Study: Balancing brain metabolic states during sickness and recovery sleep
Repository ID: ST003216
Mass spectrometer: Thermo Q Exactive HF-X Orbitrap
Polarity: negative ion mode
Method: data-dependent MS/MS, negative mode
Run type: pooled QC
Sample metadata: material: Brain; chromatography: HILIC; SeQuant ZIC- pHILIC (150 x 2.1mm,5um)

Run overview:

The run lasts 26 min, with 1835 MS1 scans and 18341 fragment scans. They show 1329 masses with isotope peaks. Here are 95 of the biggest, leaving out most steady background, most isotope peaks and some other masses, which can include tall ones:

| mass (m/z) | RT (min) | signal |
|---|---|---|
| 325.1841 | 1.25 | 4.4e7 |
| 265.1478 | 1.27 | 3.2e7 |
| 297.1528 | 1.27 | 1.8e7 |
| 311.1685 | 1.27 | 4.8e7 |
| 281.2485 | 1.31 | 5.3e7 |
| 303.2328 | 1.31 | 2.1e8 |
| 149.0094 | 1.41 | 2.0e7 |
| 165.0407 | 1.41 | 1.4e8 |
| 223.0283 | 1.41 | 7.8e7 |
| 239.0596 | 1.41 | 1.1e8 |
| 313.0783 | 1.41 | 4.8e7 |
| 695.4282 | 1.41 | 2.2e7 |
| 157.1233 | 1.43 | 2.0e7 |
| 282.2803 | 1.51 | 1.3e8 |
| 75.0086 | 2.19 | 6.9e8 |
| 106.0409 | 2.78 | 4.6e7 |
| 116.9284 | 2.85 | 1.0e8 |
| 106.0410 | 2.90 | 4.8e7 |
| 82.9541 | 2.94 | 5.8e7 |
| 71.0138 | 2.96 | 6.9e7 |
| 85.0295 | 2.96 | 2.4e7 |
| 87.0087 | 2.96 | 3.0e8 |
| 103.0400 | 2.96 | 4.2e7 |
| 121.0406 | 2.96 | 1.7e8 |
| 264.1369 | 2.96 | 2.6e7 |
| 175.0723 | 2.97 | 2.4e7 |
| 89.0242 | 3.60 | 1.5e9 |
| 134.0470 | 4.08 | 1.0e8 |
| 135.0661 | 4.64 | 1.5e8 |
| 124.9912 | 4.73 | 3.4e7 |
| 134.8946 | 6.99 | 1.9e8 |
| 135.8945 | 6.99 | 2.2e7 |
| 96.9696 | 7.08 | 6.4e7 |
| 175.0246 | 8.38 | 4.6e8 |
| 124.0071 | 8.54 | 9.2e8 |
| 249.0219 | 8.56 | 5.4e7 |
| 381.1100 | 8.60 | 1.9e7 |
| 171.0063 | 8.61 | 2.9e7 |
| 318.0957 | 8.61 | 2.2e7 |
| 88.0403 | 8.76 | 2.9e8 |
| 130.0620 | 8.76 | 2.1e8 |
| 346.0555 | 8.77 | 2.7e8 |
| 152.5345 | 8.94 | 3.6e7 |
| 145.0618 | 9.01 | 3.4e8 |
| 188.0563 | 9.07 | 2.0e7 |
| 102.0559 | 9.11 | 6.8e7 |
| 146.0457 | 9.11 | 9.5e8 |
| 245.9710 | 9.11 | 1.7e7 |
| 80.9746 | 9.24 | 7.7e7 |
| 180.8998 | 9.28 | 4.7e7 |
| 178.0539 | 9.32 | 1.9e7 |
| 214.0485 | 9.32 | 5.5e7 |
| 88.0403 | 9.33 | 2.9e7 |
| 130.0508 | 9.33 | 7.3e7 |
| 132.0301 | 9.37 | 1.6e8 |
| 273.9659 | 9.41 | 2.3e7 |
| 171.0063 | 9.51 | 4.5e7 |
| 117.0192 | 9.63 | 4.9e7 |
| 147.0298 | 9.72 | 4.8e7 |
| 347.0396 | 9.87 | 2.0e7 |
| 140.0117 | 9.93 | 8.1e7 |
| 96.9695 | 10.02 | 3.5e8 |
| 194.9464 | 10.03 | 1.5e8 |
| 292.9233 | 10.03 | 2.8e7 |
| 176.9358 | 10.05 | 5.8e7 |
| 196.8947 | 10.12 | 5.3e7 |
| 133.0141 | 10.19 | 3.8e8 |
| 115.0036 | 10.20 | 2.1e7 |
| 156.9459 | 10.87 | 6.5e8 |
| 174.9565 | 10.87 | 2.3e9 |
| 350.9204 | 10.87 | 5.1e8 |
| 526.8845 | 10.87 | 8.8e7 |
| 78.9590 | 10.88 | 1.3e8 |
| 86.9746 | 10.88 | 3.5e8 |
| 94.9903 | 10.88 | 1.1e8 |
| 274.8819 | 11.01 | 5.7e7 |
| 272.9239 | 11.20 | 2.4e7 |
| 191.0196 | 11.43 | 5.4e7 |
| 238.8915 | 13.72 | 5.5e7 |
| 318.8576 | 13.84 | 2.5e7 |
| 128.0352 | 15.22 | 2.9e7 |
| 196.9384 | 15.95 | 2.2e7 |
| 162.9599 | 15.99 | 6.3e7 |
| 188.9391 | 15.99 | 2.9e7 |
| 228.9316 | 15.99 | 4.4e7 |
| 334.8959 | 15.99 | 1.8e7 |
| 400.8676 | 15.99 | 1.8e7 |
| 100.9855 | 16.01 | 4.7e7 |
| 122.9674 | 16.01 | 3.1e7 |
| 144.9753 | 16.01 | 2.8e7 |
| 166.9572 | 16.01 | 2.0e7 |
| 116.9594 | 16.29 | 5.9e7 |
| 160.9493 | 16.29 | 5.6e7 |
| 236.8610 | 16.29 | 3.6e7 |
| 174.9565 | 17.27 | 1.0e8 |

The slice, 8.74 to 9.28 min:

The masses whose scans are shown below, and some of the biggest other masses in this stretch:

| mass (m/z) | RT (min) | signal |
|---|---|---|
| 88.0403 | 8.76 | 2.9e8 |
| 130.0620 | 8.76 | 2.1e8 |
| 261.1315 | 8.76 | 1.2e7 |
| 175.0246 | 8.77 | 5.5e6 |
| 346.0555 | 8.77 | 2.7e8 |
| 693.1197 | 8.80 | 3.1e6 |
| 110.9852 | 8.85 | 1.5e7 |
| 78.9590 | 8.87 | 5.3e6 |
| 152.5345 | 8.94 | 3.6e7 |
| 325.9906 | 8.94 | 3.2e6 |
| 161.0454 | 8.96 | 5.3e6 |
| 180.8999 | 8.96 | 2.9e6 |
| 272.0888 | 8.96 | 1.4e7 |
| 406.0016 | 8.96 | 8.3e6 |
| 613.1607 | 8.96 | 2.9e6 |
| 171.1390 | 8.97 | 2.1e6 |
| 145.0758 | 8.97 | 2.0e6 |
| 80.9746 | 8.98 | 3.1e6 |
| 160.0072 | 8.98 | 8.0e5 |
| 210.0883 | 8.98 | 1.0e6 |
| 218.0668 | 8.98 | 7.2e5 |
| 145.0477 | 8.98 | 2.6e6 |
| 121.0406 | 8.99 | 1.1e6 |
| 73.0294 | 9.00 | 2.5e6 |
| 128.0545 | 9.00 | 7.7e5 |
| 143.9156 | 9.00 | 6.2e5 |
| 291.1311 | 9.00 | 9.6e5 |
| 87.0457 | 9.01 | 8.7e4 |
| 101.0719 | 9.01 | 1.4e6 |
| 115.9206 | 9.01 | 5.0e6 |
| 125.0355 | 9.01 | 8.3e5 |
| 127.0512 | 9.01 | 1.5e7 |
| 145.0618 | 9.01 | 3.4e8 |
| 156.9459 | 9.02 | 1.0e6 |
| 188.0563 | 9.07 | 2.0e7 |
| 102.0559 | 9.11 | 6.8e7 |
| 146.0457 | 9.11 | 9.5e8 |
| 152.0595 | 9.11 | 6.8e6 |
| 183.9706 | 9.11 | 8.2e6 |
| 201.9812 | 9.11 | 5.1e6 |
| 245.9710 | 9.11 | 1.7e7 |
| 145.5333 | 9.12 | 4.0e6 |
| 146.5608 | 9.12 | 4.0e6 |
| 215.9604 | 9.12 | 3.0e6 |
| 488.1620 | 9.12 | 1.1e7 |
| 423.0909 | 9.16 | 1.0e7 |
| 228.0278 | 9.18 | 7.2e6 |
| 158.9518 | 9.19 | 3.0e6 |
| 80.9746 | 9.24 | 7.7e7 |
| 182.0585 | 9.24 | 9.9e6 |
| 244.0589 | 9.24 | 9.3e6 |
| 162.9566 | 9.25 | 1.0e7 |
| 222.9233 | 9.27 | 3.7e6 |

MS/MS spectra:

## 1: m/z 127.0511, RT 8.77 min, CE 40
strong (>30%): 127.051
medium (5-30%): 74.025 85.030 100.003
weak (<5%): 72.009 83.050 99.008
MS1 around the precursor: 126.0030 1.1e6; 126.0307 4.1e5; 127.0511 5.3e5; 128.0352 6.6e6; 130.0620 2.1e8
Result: Best ion formula, uncertain: C5H7N2O2-. The spectrum may be mixed.
Structure candidates for C5H8N2O2 [M-H]-, most likely first: 4-Amino-4-cyanobutanoic acid, N#CC(N)CCC(=O)O 11%; other 89%
Assigned peaks: 72.009 = C2H2NO2- (loss of C3H5N); 74.025 = C2H4NO2- (loss of C3H3N); 85.030 = C4H5O2- (loss of CH2N2); 127.051 = C5H7N2O2- precursor

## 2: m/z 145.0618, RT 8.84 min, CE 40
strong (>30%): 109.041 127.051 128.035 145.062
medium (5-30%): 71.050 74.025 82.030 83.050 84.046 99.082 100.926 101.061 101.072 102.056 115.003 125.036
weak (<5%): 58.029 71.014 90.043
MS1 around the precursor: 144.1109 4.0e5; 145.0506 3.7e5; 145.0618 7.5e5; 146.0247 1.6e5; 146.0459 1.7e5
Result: Composition C5H9N2O3-; not identified further. Likely class: Carboxylic acids and derivatives. A better scan would help confirm this.
Assigned peaks: 58.029 = C2H4NO- (loss of C3H5NO2); 71.014 = C3H3O2- (loss of C2H6N2O); 71.050 = C4H7O- (loss of CH2N2O2); 74.025 = C2H4NO2- (loss of C3H5NO); 82.030 = C4H4NO- (loss of CH5NO2); 84.046 = C4H6NO- (loss of CH3NO2); 101.072 = C4H9N2O- (loss of CO2); 102.056 = C4H8NO2- (loss of HNCO); 109.041 = C5H5N2O- (loss of 2 H2O); 127.051 = C5H7N2O2- (loss of H2O); 128.035 = C5H6NO3- (loss of NH3); 145.062 = C5H9N2O3- precursor

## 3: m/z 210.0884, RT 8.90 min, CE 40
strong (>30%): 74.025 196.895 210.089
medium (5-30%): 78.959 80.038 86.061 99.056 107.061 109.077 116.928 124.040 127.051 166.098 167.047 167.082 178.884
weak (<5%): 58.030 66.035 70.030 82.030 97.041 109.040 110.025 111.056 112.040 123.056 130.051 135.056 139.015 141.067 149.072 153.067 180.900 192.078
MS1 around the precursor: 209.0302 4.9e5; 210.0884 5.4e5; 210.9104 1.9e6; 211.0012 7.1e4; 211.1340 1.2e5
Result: Ion C9H12N3O3-, likely [M-H]- of C9H13N3O3; structure open.

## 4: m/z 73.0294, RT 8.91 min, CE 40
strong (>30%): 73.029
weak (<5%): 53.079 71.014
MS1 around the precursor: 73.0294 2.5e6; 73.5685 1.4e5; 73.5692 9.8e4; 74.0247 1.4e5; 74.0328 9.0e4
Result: Composition C3H5O2-; not identified further. Possibly formed in the source.

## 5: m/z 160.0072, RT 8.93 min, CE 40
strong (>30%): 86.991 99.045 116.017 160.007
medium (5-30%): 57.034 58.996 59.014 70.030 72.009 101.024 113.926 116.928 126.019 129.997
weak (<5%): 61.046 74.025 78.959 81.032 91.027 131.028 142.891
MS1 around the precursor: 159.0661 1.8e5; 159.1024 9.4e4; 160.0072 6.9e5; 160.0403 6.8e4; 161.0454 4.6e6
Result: Composition C5H6NO3S-; not identified further.
Assigned peaks: 57.034 = C3H5O-; 58.996 = C2H3S-; 59.014 = C2H3O2-; 70.030 = C3H4NO- (loss of C2H2O2S); 72.009 = C2H2NO2- (loss of C3H4OS); 74.025 = C2H4NO2- (loss of C3H2OS); 86.991 = C3H3OS- (loss of C2H3NO2); 101.024 = C4H5O3- (loss of CHNS); 116.017 = C4H6NOS- (loss of CO2); 126.019 = C5H4NO3- (loss of H2S); 129.997 = C4H4NO2S- (loss of CH2O); 160.007 = C5H6NO3S- precursor

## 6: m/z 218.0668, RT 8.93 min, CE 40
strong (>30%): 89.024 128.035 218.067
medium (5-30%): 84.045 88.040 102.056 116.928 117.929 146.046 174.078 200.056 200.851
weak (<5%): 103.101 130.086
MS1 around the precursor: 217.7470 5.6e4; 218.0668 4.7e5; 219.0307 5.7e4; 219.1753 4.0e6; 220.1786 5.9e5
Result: Composition C8H12NO6-; not identified further. Likely class: Carboxylic acids and derivatives.
Assigned peaks: 84.045 = C4H6NO-; 88.040 = C3H6NO2-; 89.024 = C3H5O3-; 102.056 = C4H8NO2-; 128.035 = C5H6NO3- (loss of C3H6O3); 130.086 = C6H12NO2- (loss of C2O4); 146.046 = C5H8NO4- (loss of C3H4O2); 174.078 = C7H12NO4- (loss of CO2); 200.056 = C8H10NO5- (loss of H2O); 218.067 = C8H12NO6- precursor

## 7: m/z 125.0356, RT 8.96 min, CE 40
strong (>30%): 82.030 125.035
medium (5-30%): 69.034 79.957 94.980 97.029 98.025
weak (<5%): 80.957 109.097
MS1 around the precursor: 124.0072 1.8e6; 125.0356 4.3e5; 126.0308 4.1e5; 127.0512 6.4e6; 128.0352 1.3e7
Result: Ion C5H5N2O2-, likely [M-H]- of C5H6N2O2; structure open.
Structure candidates for C5H6N2O2 [M-H]-, most likely first: Thymine, Cc1cnc(O)nc1O 20%; 1,7-dihydro-1,3-diazepine-2,4-dione, O=C1C=CCNC(=O)N1 9%; 4-ethenyl-5-hydroxy-1,3-dihydroimidazol-2-one, C=Cc1[nH]c(=O)[nH]c1O 9%; other 62%
Assigned peaks: 69.034 = C4H5O- (loss of CN2O); 82.030 = C4H4NO- (loss of HNCO); 98.025 = C4H4NO2- (loss of HCN); 125.035 = C5H5N2O2- precursor

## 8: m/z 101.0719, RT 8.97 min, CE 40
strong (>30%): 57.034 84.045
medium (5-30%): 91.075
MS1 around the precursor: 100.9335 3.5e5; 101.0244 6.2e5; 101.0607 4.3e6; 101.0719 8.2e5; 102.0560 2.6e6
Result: Ion C4H9N2O-, likely [M-H]- of C4H10N2O; structure open.
Assigned peaks: 57.034 = C3H5O- (loss of CH4N2); 84.045 = C4H6NO- (loss of NH3)

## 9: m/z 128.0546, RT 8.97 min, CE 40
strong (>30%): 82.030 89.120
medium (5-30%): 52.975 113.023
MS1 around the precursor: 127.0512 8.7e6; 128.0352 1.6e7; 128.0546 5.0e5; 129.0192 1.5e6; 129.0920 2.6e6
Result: Ion C5H7N2O2-, likely [M-H]- of C5H8N2O2; structure open. What was isolated is the M+1 isotope of that ion. The spectrum may be mixed.

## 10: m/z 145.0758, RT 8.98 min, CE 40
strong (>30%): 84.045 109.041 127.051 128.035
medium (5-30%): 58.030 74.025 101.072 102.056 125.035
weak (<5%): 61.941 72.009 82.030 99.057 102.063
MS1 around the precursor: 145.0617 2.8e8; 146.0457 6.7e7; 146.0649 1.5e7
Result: By mass alone: 102.056 C4H8NO2-, 84.045 C4H6NO-, 74.025 C2H4NO2-. The spectrum may be mixed.

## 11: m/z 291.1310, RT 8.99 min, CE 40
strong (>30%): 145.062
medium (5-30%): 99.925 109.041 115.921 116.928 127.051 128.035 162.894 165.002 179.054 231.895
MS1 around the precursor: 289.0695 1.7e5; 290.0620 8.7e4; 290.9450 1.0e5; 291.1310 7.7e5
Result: Appears at about the same time as scan 2, and the two masses fit one molecule, C5H10N2O3, as [M-H]- there and [2M-H]- here. That would make the ion C10H19N4O6-.
Assigned peaks: 109.041 = C5H5N2O-; 127.051 = C5H7N2O2-; 128.035 = C5H6NO3-; 145.062 = C5H9N2O3-

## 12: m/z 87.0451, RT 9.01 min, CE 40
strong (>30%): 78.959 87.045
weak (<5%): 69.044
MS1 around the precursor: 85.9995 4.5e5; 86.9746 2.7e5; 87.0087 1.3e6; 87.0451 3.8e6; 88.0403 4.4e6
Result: Best ion formula, uncertain: C4H7O2-. A better scan would help confirm this.

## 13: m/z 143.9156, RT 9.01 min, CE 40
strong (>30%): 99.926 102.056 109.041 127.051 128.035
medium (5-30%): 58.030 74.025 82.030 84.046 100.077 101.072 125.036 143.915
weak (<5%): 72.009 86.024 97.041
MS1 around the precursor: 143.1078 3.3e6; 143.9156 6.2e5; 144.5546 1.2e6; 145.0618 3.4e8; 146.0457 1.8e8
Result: Mass differences fit CO2 to 99.926.

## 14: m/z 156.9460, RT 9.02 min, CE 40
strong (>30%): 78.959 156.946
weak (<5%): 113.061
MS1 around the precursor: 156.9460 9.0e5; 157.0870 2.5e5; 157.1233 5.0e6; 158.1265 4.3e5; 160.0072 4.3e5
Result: Likely inorganic or metal-containing ion. The spectrum may be mixed.

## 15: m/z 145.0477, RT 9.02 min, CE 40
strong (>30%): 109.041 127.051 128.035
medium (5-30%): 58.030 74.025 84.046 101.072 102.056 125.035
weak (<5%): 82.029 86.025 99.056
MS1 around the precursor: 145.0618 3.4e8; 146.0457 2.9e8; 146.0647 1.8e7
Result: By mass alone: 74.025 C2H4NO2-. The spectrum may be mixed.

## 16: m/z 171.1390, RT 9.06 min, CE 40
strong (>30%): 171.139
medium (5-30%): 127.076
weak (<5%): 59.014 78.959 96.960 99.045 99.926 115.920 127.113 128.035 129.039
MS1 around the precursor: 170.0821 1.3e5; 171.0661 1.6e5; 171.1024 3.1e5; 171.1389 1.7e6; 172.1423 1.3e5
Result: Ion C10H19O2-, likely [M-H]- of C10H20O2; structure open.

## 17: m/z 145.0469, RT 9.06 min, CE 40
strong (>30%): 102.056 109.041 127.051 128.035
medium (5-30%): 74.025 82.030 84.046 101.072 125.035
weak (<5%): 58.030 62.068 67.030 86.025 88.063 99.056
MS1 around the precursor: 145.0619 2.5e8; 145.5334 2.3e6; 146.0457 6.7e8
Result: Not annotated. The spectrum may be mixed.

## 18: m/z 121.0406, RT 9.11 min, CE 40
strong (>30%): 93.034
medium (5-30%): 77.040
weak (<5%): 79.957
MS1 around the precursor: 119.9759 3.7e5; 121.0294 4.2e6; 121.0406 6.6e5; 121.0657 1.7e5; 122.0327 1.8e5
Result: Ion C6H5N2O-, likely [M-H]- of C6H6N2O; structure open. The spectrum may be mixed.

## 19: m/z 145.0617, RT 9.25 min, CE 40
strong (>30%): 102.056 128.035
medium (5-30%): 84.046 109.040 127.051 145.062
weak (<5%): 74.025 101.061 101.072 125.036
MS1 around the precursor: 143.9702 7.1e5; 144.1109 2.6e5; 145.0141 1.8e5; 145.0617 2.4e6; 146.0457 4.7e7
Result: Glutamine, NC(=O)CCC(N)C(=O)O; C5H10N2O3, [M-H]-. No standard was run. Likely class: Carboxylic acids and derivatives.
Structure candidates for C5H10N2O3 [M-H]-, most likely first: Glutamine, NC(=O)CCC(N)C(=O)O 90%; other 10%
Assigned peaks: 84.046 = C4H6NO- (loss of CH3NO2); 102.056 = C4H8NO2- (loss of HNCO); 109.040 = C5H5N2O- (loss of 2 H2O); 127.051 = C5H7N2O2- (loss of H2O); 128.035 = C5H6NO3- (loss of NH3); 145.062 = C5H9N2O3- precursor

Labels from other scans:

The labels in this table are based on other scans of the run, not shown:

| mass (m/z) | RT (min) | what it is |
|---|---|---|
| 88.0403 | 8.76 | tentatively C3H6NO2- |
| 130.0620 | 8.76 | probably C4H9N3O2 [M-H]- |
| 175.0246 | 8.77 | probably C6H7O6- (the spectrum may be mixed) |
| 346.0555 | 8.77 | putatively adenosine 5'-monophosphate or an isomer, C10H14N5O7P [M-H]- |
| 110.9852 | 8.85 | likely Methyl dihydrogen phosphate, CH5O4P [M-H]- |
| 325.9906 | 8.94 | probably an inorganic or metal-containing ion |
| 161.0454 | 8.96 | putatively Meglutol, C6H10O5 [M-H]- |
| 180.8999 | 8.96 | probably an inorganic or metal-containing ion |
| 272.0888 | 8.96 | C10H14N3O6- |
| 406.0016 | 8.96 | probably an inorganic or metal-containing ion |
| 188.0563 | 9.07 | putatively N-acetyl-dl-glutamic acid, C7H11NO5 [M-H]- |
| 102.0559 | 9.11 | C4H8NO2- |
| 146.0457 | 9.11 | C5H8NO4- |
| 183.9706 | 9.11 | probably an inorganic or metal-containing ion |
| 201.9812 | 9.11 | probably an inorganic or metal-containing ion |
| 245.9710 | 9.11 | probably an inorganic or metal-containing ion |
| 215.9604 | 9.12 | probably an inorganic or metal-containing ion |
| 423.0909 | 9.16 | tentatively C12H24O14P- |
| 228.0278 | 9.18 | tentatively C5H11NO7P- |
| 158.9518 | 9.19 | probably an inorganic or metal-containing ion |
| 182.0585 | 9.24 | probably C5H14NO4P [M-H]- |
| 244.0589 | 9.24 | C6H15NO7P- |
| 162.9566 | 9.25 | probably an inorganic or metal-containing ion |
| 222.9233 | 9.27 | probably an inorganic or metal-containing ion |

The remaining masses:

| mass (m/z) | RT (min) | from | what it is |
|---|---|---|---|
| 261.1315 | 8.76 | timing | probably [2M-H]- of the molecule that gives 130.0620 (C4H9N3O2) |
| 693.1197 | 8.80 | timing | probably [2M-H]- of the molecule that gives 346.0555 (putatively adenosine 5'-monophosphate or an isomer) |
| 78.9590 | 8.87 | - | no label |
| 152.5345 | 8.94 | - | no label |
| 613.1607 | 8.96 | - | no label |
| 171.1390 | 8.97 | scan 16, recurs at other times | probably C10H20O2 [M-H]- (perhaps background, or a peak's tail) |
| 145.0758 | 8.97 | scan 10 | no label |
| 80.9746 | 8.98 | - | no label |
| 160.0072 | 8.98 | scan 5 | C5H6NO3S- |
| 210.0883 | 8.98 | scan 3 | probably C9H13N3O3 [M-H]- |
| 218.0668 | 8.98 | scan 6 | C8H12NO6- |
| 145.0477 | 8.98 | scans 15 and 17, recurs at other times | no label (perhaps background, or a peak's tail) |
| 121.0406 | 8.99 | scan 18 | probably C6H6N2O [M-H]- (the spectrum may be mixed) |
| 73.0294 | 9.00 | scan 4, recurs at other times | probably C3H5O2- (perhaps background, or a peak's tail) |
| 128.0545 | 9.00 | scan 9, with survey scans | probably an isotope peak of 127.0512 |
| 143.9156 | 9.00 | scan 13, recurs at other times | no label (perhaps background, or a peak's tail) |
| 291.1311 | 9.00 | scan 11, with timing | probably [2M-H]- of the molecule that gives 145.0618 (Glutamine) |
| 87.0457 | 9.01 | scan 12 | tentatively C4H7O2- |
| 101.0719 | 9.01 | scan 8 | probably C4H10N2O [M-H]- |
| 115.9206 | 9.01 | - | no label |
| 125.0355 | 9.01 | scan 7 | probably C5H6N2O2 [M-H]- |
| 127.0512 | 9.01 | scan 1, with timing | probably [M-H-H2O]- of the molecule that gives 145.0618 (Glutamine) |
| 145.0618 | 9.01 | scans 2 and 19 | Glutamine, C5H10N2O3 [M-H]- |
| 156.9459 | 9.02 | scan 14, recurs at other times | probably an inorganic or metal-containing ion (perhaps background, or a peak's tail) |
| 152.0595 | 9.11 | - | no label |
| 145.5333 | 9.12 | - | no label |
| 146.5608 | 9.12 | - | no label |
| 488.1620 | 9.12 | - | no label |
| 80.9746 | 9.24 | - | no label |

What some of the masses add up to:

- At 8.76 min, 2 masses probably come from one molecule, C4H9N3O2: 130.0620 [M-H]- and 261.1315 [2M-H]-.
- At 8.77 min, 2 masses probably come from one molecule, putatively adenosine 5'-monophosphate or an isomer (C10H14N5O7P): 346.0555 [M-H]- and 693.1197 [2M-H]-.
- At 9.01 min, 3 masses probably come from one molecule, Glutamine (C5H10N2O3): 145.0618 [M-H]-, 127.0512 [M-H-H2O]- and 291.1311 [2M-H]-.